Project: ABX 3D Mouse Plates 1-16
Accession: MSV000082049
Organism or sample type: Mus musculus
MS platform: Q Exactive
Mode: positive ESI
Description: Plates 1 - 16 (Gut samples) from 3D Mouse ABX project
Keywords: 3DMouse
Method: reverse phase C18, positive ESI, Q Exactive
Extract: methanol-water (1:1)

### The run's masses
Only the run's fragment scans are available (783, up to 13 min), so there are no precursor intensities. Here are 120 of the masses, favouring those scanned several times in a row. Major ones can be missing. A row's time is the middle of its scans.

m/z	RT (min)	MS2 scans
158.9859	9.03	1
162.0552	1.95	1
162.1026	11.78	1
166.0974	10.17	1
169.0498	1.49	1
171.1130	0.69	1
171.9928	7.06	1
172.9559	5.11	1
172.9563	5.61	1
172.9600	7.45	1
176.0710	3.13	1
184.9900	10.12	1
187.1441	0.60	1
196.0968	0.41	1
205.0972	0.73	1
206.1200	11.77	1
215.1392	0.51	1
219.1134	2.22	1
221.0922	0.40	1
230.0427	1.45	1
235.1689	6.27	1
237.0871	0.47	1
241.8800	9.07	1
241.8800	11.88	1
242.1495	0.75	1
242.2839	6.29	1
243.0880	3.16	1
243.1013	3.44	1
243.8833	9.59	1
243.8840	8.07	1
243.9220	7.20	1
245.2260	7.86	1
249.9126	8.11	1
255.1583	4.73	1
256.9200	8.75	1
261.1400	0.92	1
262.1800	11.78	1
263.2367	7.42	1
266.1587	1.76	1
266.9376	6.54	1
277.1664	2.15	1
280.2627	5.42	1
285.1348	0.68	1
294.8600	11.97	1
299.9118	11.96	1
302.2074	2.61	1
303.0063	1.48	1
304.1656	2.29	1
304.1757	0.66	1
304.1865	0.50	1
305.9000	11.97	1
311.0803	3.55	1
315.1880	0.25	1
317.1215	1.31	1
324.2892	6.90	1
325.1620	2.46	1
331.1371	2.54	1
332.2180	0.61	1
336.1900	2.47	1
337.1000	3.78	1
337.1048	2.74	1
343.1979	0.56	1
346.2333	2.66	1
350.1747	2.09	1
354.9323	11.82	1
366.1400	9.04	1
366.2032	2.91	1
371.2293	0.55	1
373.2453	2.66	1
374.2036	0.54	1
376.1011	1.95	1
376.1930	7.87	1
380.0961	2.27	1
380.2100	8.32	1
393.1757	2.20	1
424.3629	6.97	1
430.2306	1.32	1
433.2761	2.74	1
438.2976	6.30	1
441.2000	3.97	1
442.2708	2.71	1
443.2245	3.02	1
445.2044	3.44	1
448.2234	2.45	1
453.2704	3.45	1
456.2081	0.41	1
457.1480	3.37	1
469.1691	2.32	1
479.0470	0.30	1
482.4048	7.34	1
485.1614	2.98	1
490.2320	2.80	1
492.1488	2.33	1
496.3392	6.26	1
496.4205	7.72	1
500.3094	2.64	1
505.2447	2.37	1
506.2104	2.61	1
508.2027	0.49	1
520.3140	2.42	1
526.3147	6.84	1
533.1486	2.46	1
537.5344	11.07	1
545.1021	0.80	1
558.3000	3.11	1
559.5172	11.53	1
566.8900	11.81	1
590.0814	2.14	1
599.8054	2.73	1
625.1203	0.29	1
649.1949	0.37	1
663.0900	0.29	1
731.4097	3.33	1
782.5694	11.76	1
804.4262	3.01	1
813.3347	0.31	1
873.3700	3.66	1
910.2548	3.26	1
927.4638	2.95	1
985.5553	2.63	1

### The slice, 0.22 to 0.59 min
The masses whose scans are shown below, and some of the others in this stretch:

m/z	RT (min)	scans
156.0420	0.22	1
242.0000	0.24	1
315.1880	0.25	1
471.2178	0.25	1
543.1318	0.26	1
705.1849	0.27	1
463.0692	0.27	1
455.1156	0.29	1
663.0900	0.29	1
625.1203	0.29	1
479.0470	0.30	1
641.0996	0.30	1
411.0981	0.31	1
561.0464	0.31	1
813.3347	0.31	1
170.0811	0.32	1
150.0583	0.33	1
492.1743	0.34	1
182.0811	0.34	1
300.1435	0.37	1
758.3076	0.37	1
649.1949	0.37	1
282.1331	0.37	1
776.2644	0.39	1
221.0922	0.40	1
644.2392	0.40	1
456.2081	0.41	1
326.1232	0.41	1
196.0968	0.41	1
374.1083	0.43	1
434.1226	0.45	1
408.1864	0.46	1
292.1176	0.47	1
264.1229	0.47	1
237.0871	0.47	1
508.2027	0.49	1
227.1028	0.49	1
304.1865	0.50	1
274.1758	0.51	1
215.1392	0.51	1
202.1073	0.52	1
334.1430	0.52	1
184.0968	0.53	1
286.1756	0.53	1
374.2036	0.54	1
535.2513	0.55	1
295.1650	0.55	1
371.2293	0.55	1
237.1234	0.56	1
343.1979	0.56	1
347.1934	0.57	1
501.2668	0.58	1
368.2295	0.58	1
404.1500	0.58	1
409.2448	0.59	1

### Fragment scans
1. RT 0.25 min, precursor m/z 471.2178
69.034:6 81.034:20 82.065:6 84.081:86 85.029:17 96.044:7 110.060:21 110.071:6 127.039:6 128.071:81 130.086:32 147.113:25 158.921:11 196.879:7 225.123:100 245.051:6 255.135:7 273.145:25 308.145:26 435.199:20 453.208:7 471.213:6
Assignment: The ion is C18H35N2O12+. (p = 0.93).
Peaks:
- 69.034 = C4H5O+
- 81.034 = C5H5O+
- 82.065 = C5H8N+
- 84.081 = C5H10N+
- 85.029 = C4H5O2+
- 96.044 = C5H6NO+
- 110.060 = C6H8NO+
- 127.039 = C6H7O3+
- 128.071 = C6H10NO2+
- 130.086 = C6H12NO2+
- 147.113 = C6H15N2O2+
- 225.123 = C11H17N2O3+
- 245.051 = C6H13O10+
- 255.135 = C12H19N2O4+
- 273.145 = C12H21N2O5+
- 435.199 = C18H31N2O10+ loss of 2 H2O
- 453.208 = C18H33N2O11+ loss of H2O

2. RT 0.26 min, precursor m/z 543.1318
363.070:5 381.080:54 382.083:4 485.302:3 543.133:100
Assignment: Likely formula C21H28O15 ([M+Na]+, ion C21H28NaO15+). (p = 0.95).
Peaks:
- 363.070 = C15H16NaO9+
- 381.080 = C15H18NaO10+
- 543.133 = C21H28NaO15+ precursor

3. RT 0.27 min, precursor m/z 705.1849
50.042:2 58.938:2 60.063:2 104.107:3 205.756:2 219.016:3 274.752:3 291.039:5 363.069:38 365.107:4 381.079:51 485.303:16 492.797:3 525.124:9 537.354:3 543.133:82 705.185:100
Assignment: Likely formula C27H38O20 ([M+Na]+, ion C27H38NaO20+). (p = 0.94).
Peaks:
- 363.069 = C15H16NaO9+
- 381.079 = C15H18NaO10+
- 525.124 = C21H26NaO14+
- 543.133 = C21H28NaO15+
- 705.185 = C27H38NaO20+ precursor

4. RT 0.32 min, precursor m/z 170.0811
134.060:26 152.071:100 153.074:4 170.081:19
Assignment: Best structure, with high confidence: pyridoxine, Cc1ncc(CO)c(CO)c1O (C8H11NO3, [M+H]+). (p = 0.91). Likely class: Pyridines and derivatives.
Candidates for C8H11NO3 [M+H]+, with the chance of each:
- 0.91 pyridoxine, Cc1ncc(CO)c(CO)c1O
- 0.09 other
Peaks:
- 134.060 = C8H8NO+ loss of 2 H2O
- 152.071 = C8H10NO2+ loss of H2O
- 170.081 = C8H12NO3+ precursor

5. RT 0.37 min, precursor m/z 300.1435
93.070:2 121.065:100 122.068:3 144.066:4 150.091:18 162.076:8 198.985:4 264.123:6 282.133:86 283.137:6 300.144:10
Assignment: Likely formula C14H21NO6 ([M+H]+, ion C14H22NO6+). (p = 0.99).
Candidates for C14H21NO6 [M+H]+, with the chance of each:
- 0.06 Oc1ccc(CCNCC2(O)OCC(O)C(O)C2O)cc1 (in silico)
- 0.05 OCC1OC(O)(CNCCc2ccc(O)cc2)C(O)C1O (in silico)
- 0.89 other
Peaks:
- 121.065 = C8H9O+
- 144.066 = C6H10NO3+
- 150.091 = C9H12NO+
- 162.076 = C6H12NO4+
- 264.123 = C14H18NO4+ loss of 2 H2O
- 282.133 = C14H20NO5+ loss of H2O
- 300.144 = C14H22NO6+ precursor

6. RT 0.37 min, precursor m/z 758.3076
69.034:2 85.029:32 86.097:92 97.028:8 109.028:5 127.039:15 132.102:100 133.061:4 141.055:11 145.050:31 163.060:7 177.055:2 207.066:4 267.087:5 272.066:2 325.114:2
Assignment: Level 4: C26H52N3O22+.
Peaks:
- 85.029 = C4H5O2+
- 86.097 = C5H12N+
- 97.028 = C5H5O2+
- 109.028 = C6H5O2+
- 127.039 = C6H7O3+
- 132.102 = C6H14NO2+
- 141.055 = C7H9O3+
- 145.050 = C6H9O4+
- 163.060 = C6H11O5+
- 267.087 = C13H15O6+

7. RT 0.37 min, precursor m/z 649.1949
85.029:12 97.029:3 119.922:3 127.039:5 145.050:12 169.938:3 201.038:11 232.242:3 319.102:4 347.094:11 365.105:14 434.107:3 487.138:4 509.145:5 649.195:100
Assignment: The ion is C25H38NaO18+. This ion alone may not settle the call. (p = 0.97).
Peaks:
- 85.029 = C4H5O2+
- 97.029 = C5H5O2+
- 127.039 = C6H7O3+
- 145.050 = C6H9O4+
- 201.038 = C6H10NaO6+
- 347.094 = C12H20NaO10+
- 365.105 = C12H22NaO11+
- 434.107 = C17H22O13+•
- 509.145 = C18H30NaO15+
- 649.195 = C25H38NaO18+ precursor

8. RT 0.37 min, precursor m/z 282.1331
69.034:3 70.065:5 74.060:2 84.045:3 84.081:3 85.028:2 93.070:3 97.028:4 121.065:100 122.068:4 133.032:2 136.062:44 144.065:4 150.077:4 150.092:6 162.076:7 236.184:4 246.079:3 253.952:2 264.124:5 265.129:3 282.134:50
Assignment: Comes out with scan 5, and together they fit one molecule, C14H21NO6, as [M+H]+ there and [M+H-H2O]+ here. That would make the ion C14H20NO5+.
Peaks:
- 70.065 = C4H8N+
- 97.028 = C5H5O2+
- 121.065 = C8H9O+
- 144.065 = C6H10NO3+
- 150.092 = C9H12NO+
- 162.076 = C6H12NO4+
- 264.124 = C14H18NO4+ loss of H2O
- 282.134 = C14H20NO5+ precursor

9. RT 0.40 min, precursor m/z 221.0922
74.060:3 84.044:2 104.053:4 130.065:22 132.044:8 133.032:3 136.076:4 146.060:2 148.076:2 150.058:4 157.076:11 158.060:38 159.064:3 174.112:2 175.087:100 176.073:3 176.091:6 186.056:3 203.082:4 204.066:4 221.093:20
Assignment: The ion is C11H13N2O3+. (p = 1.00).
Peaks:
- 130.065 = C9H8N+ loss of C2H5NO3
- 132.044 = C8H6NO+ loss of C3H7NO2
- 136.076 = C8H10NO+ loss of C3H3NO2
- 157.076 = C10H9N2+ loss of CH2O2 + H2O
- 158.060 = C10H8NO+ loss of CH5NO2
- 175.087 = C10H11N2O+ loss of CH2O2
- 203.082 = C11H11N2O2+ loss of H2O
- 204.066 = C11H10NO3+ loss of NH3
- 221.093 = C11H13N2O3+ precursor

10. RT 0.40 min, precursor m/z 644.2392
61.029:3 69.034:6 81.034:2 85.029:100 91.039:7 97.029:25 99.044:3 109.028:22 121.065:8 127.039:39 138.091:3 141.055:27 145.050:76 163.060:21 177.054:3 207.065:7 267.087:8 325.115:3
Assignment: The ion is C25H42NO18+. (p = 1.00).
Peaks:
- 69.034 = C4H5O+
- 85.029 = C4H5O2+
- 91.039 = C3H7O3+
- 97.029 = C5H5O2+
- 109.028 = C6H5O2+
- 121.065 = C8H9O+
- 127.039 = C6H7O3+
- 141.055 = C7H9O3+
- 145.050 = C6H9O4+
- 163.060 = C6H11O5+
- 207.065 = C11H11O4+
- 267.087 = C13H15O6+

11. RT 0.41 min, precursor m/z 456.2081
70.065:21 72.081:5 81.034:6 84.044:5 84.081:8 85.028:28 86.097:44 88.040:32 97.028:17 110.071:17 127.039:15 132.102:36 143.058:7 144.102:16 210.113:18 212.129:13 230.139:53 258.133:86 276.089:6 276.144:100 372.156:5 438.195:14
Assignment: The ion is C18H34NO12+. (p = 1.00).
Peaks:
- 70.065 = C4H8N+
- 72.081 = C4H10N+
- 81.034 = C5H5O+
- 84.044 = C4H6NO+
- 84.081 = C5H10N+
- 85.028 = C4H5O2+
- 86.097 = C5H12N+
- 88.040 = C3H6NO2+
- 97.028 = C5H5O2+
- 127.039 = C6H7O3+
- 132.102 = C6H14NO2+
- 144.102 = C7H14NO2+
- 210.113 = C11H16NO3+
- 212.129 = C11H18NO3+
- 230.139 = C11H20NO4+
- 258.133 = C12H20NO5+
- 276.144 = C12H22NO6+
- 438.195 = C18H32NO11+ loss of H2O

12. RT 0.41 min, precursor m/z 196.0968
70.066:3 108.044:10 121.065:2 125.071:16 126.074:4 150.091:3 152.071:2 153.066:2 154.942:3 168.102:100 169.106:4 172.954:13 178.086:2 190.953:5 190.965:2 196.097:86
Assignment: Likely formula C10H13NO3 ([M+H]+, ion C10H14NO3+). (p = 0.95).
Candidates for C10H13NO3 [M+H]+, with the chance of each:
- 0.16 5-(1-hydroxybutyl)pyridine-2-carboxylic acid, CCCC(O)c1ccc(C(=O)O)nc1
- 0.07 5-(2-hydroxybutyl)pyridine-2-carboxylic acid, CCC(O)Cc1ccc(C(=O)O)nc1
- 0.77 other
Peaks:
- 108.044 = C6H6NO+ loss of C4H8O2
- 168.102 = C9H14NO2+ loss of CO
- 196.097 = C10H14NO3+ precursor

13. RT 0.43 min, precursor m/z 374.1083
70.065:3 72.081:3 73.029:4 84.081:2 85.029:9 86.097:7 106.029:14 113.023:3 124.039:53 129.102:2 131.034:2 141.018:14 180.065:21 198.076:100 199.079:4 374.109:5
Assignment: The ion is C15H20NO10+. (p = 1.00). Likely class: Organooxygen compounds.
Peaks:
- 85.029 = C4H5O2+
- 86.097 = C5H12N+
- 106.029 = C6H4NO+
- 124.039 = C6H6NO2+
- 141.018 = C6H5O4+
- 180.065 = C9H10NO3+
- 198.076 = C9H12NO4+
- 374.109 = C15H20NO10+ precursor

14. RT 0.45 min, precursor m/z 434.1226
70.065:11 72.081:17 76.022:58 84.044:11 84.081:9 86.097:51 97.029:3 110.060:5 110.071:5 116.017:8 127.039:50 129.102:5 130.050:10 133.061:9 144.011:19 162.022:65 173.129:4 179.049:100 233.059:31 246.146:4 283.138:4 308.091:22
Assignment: Likely formula C16H23N3O9S ([M+H]+, ion C16H24N3O9S+). (p = 0.92).
Peaks:
- 70.065 = C4H8N+
- 72.081 = C4H10N+
- 76.022 = C2H6NS+
- 84.044 = C4H6NO+
- 84.081 = C5H10N+
- 86.097 = C5H12N+
- 110.060 = C6H8NO+
- 110.071 = C5H8N3+
- 116.017 = C4H6NOS+
- 127.039 = C6H7O3+
- 129.102 = C6H13N2O+
- 130.050 = C5H8NO3+
- 133.061 = C4H9N2O3+
- 144.011 = C5H6NO2S+
- 162.022 = C5H8NO3S+
- 173.129 = C8H17N2O2+
- 308.091 = C10H18N3O6S+

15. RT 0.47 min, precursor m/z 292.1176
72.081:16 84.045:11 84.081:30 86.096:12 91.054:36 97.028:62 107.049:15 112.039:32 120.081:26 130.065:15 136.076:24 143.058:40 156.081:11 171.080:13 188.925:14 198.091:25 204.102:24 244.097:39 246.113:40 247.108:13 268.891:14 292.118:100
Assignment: Ion formula probably C15H18NO5+. (p = 0.78).
Peaks:
- 72.081 = C4H10N+
- 84.045 = C4H6NO+
- 84.081 = C5H10N+
- 86.096 = C5H12N+
- 91.054 = C7H7+
- 97.028 = C5H5O2+
- 107.049 = C7H7O+
- 112.039 = C5H6NO2+
- 120.081 = C8H10N+
- 130.065 = C9H8N+
- 136.076 = C8H10NO+
- 156.081 = C11H10N+
- 171.080 = C12H11O+
- 198.091 = C13H12NO+ loss of C2H6O4
- 204.102 = C12H14NO2+ loss of C3H4O3
- 244.097 = C14H14NO3+ loss of CH4O2
- 246.113 = C14H16NO3+ loss of CH2O2
- 292.118 = C15H18NO5+ precursor

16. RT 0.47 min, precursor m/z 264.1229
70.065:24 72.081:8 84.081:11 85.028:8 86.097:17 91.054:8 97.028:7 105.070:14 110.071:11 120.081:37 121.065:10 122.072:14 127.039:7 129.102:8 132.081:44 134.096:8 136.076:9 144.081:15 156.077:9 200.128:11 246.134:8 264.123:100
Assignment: The ion is C14H18NO4+. (p = 1.00).
Peaks:
- 70.065 = C4H8N+
- 72.081 = C4H10N+
- 84.081 = C5H10N+
- 85.028 = C4H5O2+
- 86.097 = C5H12N+
- 91.054 = C7H7+
- 97.028 = C5H5O2+
- 105.070 = C8H9+
- 120.081 = C8H10N+
- 121.065 = C8H9O+
- 127.039 = C6H7O3+
- 132.081 = C9H10N+
- 134.096 = C9H12N+
- 136.076 = C8H10NO+
- 144.081 = C10H10N+
- 264.123 = C14H18NO4+ precursor

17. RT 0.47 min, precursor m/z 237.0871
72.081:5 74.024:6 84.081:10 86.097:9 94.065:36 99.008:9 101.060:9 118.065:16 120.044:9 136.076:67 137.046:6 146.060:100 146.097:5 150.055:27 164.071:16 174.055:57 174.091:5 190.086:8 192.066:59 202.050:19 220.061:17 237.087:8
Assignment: C11H12N2O4, seen as [M+H]+. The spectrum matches Formylkynurenine, NC(CC(=O)c1ccccc1NC=O)C(=O)O (MSI level 2). Belongs to Organic oxygen compounds > Organooxygen compounds.
Peaks:
- 74.024 = C2H4NO2+
- 84.081 = C5H10N+
- 94.065 = C6H8N+
- 99.008 = C4H3O3+
- 118.065 = C8H8N+
- 120.044 = C7H6NO+ (piece *c1ccccc1NC=O)
- 136.076 = C8H10NO+
- 146.060 = C9H8NO+ loss of C2H5NO3
- 150.055 = C8H8NO2+ (piece *C(=O)c1ccccc1NC=O)
- 164.071 = C9H10NO2+ (piece *CC(=O)c1ccccc1NC=O)
- 174.055 = C10H8NO2+ loss of CH5NO2
- 192.066 = C10H10NO3+ loss of CH3NO
- 202.050 = C11H8NO3+ loss of H2O + NH3
- 220.061 = C11H10NO4+ loss of NH3
- 237.087 = C11H13N2O4+ precursor

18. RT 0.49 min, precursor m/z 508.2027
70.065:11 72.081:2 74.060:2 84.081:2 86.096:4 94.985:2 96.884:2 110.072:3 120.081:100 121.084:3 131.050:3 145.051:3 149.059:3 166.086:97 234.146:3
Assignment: By mass alone: 120.081 C8H10N+, 70.065 C4H8N+. Often a marker: 120.081 (phenylalanine immonium); isomers are possible.

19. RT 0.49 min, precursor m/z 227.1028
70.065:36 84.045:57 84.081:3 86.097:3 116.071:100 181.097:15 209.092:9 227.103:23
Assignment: Level 2: PyroGlu-Pro | C10H14N2O4 | [M+H]+ | O=C1CCC(C(=O)N2CCCC2C(=O)O)N1. Class: Organic acids and derivatives / Carboxylic acids and derivatives.
Peaks:
- 70.065 = C4H8N+ pyrrolinium (proline/pyrrolidine immonium)
- 84.045 = C4H6NO+ (piece *C1CCC(=O)N1)
- 84.081 = C5H10N+
- 116.071 = C5H10NO2+
- 181.097 = C9H13N2O2+ loss of CH2O2
- 209.092 = C10H13N2O3+ loss of H2O
- 227.103 = C10H15N2O4+ precursor

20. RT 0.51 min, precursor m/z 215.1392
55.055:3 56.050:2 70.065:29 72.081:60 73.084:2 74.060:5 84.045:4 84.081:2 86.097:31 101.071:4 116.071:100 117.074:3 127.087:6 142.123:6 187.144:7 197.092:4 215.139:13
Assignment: Level 2: Valylproline | C10H18N2O3 | [M+H]+ | CC(C)C(N)C(=O)N1CCCC1C(=O)O.
Peaks:
- 55.055 = C4H7+
- 70.065 = C4H8N+ pyrrolinium (proline/pyrrolidine immonium)
- 72.081 = C4H10N+ valine immonium
- 74.060 = C3H8NO+
- 84.045 = C4H6NO+
- 84.081 = C5H10N+
- 86.097 = C5H12N+
- 116.071 = C5H10NO2+ (piece *N1CCCC1C(=O)O)
- 127.087 = C6H11N2O+ loss of C4H8O2
- 215.139 = C10H19N2O3+ precursor

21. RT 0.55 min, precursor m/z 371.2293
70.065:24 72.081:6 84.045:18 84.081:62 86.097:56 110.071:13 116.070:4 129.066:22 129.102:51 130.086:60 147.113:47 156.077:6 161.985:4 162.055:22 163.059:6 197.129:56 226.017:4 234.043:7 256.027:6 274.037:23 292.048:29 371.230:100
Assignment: The ion is C17H31N4O5+. (p = 1.00). Likely class: Polypeptides.
Candidates, with the chance of each:
- 0.21 Pyroglutamylisoleucyllysine, CCC(C)C(NC(=O)C1CCC(=O)N1)C(=O)NC(CCCCN)C(=O)O as [M+H]+
- 0.07 PyroGlu-Leu-Lys, CC(C)CC(NC(=O)C1CCC(=O)N1)C(=O)NC(CCCCN)C(=O)O as [M+H]+
- 0.04 glutamylisoleucyllysine, CCC(C)C(NC(=O)C(N)CCC(=O)O)C(=O)NC(CCCCN)C(=O)O as [M+H-H2O]+
- 0.04 glutamylleucyllysine, CC(C)CC(NC(=O)C(N)CCC(=O)O)C(=O)NC(CCCCN)C(=O)O as [M+H-H2O]+
- 0.64 other
Peaks:
- 70.065 = C4H8N+
- 72.081 = C4H10N+
- 84.045 = C4H6NO+
- 84.081 = C5H10N+
- 86.097 = C5H12N+
- 110.071 = C5H8N3+
- 116.070 = C5H10NO2+
- 129.066 = C5H9N2O2+
- 129.102 = C6H13N2O+
- 130.086 = C6H12NO2+
- 147.113 = C6H15N2O2+
- 156.077 = C6H10N3O2+
- 162.055 = C9H8NO2+
- 197.129 = C10H17N2O2+
- 371.230 = C17H31N4O5+ precursor

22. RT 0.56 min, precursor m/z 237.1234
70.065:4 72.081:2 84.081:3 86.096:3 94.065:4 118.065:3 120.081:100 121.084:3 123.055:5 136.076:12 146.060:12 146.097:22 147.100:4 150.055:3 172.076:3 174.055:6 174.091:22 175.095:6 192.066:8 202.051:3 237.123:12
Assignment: The ion is C12H17N2O3+. (p = 0.99).
Candidates for C12H13NO3 [M+NH4]+, with the chance of each:
- 0.21 3-phenyl-2-(prop-2-enoylamino)propanoic acid, C=CC(=O)NC(Cc1ccccc1)C(=O)O
- 0.79 other
Peaks:
- 120.081 = C8H10N+
- 123.055 = C6H7N2O+
- 136.076 = C8H10NO+
- 146.060 = C9H8NO+ loss of C3H9NO2
- 146.097 = C10H12N+ loss of C2H5NO3
- 174.055 = C10H8NO2+
- 174.091 = C11H12NO+ loss of CH5NO2
- 192.066 = C10H10NO3+ loss of C2H7N
- 237.123 = C12H17N2O3+ precursor

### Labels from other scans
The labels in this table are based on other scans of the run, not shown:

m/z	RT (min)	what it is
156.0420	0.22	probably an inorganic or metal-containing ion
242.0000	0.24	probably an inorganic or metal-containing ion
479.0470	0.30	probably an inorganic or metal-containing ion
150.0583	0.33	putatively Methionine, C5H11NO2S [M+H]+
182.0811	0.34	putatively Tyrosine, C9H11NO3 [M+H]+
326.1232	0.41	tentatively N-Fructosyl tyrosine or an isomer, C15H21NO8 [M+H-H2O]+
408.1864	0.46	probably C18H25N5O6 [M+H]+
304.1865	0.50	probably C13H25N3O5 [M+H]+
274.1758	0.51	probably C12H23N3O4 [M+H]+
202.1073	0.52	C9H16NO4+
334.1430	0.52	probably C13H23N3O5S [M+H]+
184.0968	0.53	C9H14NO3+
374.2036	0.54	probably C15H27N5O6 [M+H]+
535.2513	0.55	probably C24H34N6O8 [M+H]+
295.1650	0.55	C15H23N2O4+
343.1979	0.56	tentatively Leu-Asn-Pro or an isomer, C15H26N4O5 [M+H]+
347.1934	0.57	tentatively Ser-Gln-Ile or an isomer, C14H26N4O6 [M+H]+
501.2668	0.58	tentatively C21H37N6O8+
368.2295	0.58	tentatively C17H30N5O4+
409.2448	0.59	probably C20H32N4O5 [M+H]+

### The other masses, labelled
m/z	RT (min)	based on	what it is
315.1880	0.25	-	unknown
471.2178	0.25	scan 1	C18H35N2O12+
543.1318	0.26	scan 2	probably C21H28O15 [M+Na]+
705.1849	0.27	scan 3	probably C27H38O20 [M+Na]+
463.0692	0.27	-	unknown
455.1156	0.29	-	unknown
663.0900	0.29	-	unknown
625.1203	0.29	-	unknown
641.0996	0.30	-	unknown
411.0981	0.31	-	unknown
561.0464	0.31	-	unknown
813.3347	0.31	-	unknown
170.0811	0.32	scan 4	pyridoxine, C8H11NO3 [M+H]+
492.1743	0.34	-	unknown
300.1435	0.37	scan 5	probably C14H21NO6 [M+H]+
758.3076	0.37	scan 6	C26H52N3O22+
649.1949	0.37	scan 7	probably C25H38NaO18+
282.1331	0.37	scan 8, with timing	probably [M+H-H2O]+ of the molecule that gives 300.1435 (C14H21NO6)
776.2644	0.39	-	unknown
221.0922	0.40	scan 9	C11H13N2O3+
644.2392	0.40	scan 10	C25H42NO18+
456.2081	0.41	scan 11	C18H34NO12+
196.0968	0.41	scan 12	probably C10H13NO3 [M+H]+
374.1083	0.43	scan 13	C15H20NO10+
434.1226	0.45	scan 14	probably C16H23N3O9S [M+H]+
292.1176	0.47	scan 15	tentatively C15H18NO5+
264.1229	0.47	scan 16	C14H18NO4+
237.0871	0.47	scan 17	putatively Formylkynurenine, C11H12N2O4 [M+H]+
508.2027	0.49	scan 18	unknown
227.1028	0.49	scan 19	putatively PyroGlu-Pro, C10H14N2O4 [M+H]+
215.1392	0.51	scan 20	putatively Valylproline, C10H18N2O3 [M+H]+
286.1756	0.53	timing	probably [M+H-H2O]+ of the molecule that gives 304.1865 (C13H25N3O5)
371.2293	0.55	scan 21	C17H31N4O5+
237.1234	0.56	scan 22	C12H17N2O3+
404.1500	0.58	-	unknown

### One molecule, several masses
- At 0.37 min, 2 masses probably come from one molecule, C14H21NO6: 300.1435 [M+H]+ and 282.1331 [M+H-H2O]+.
- At 0.50 min, 2 masses probably come from one molecule, C13H25N3O5: 304.1865 [M+H]+ and 286.1756 [M+H-H2O]+.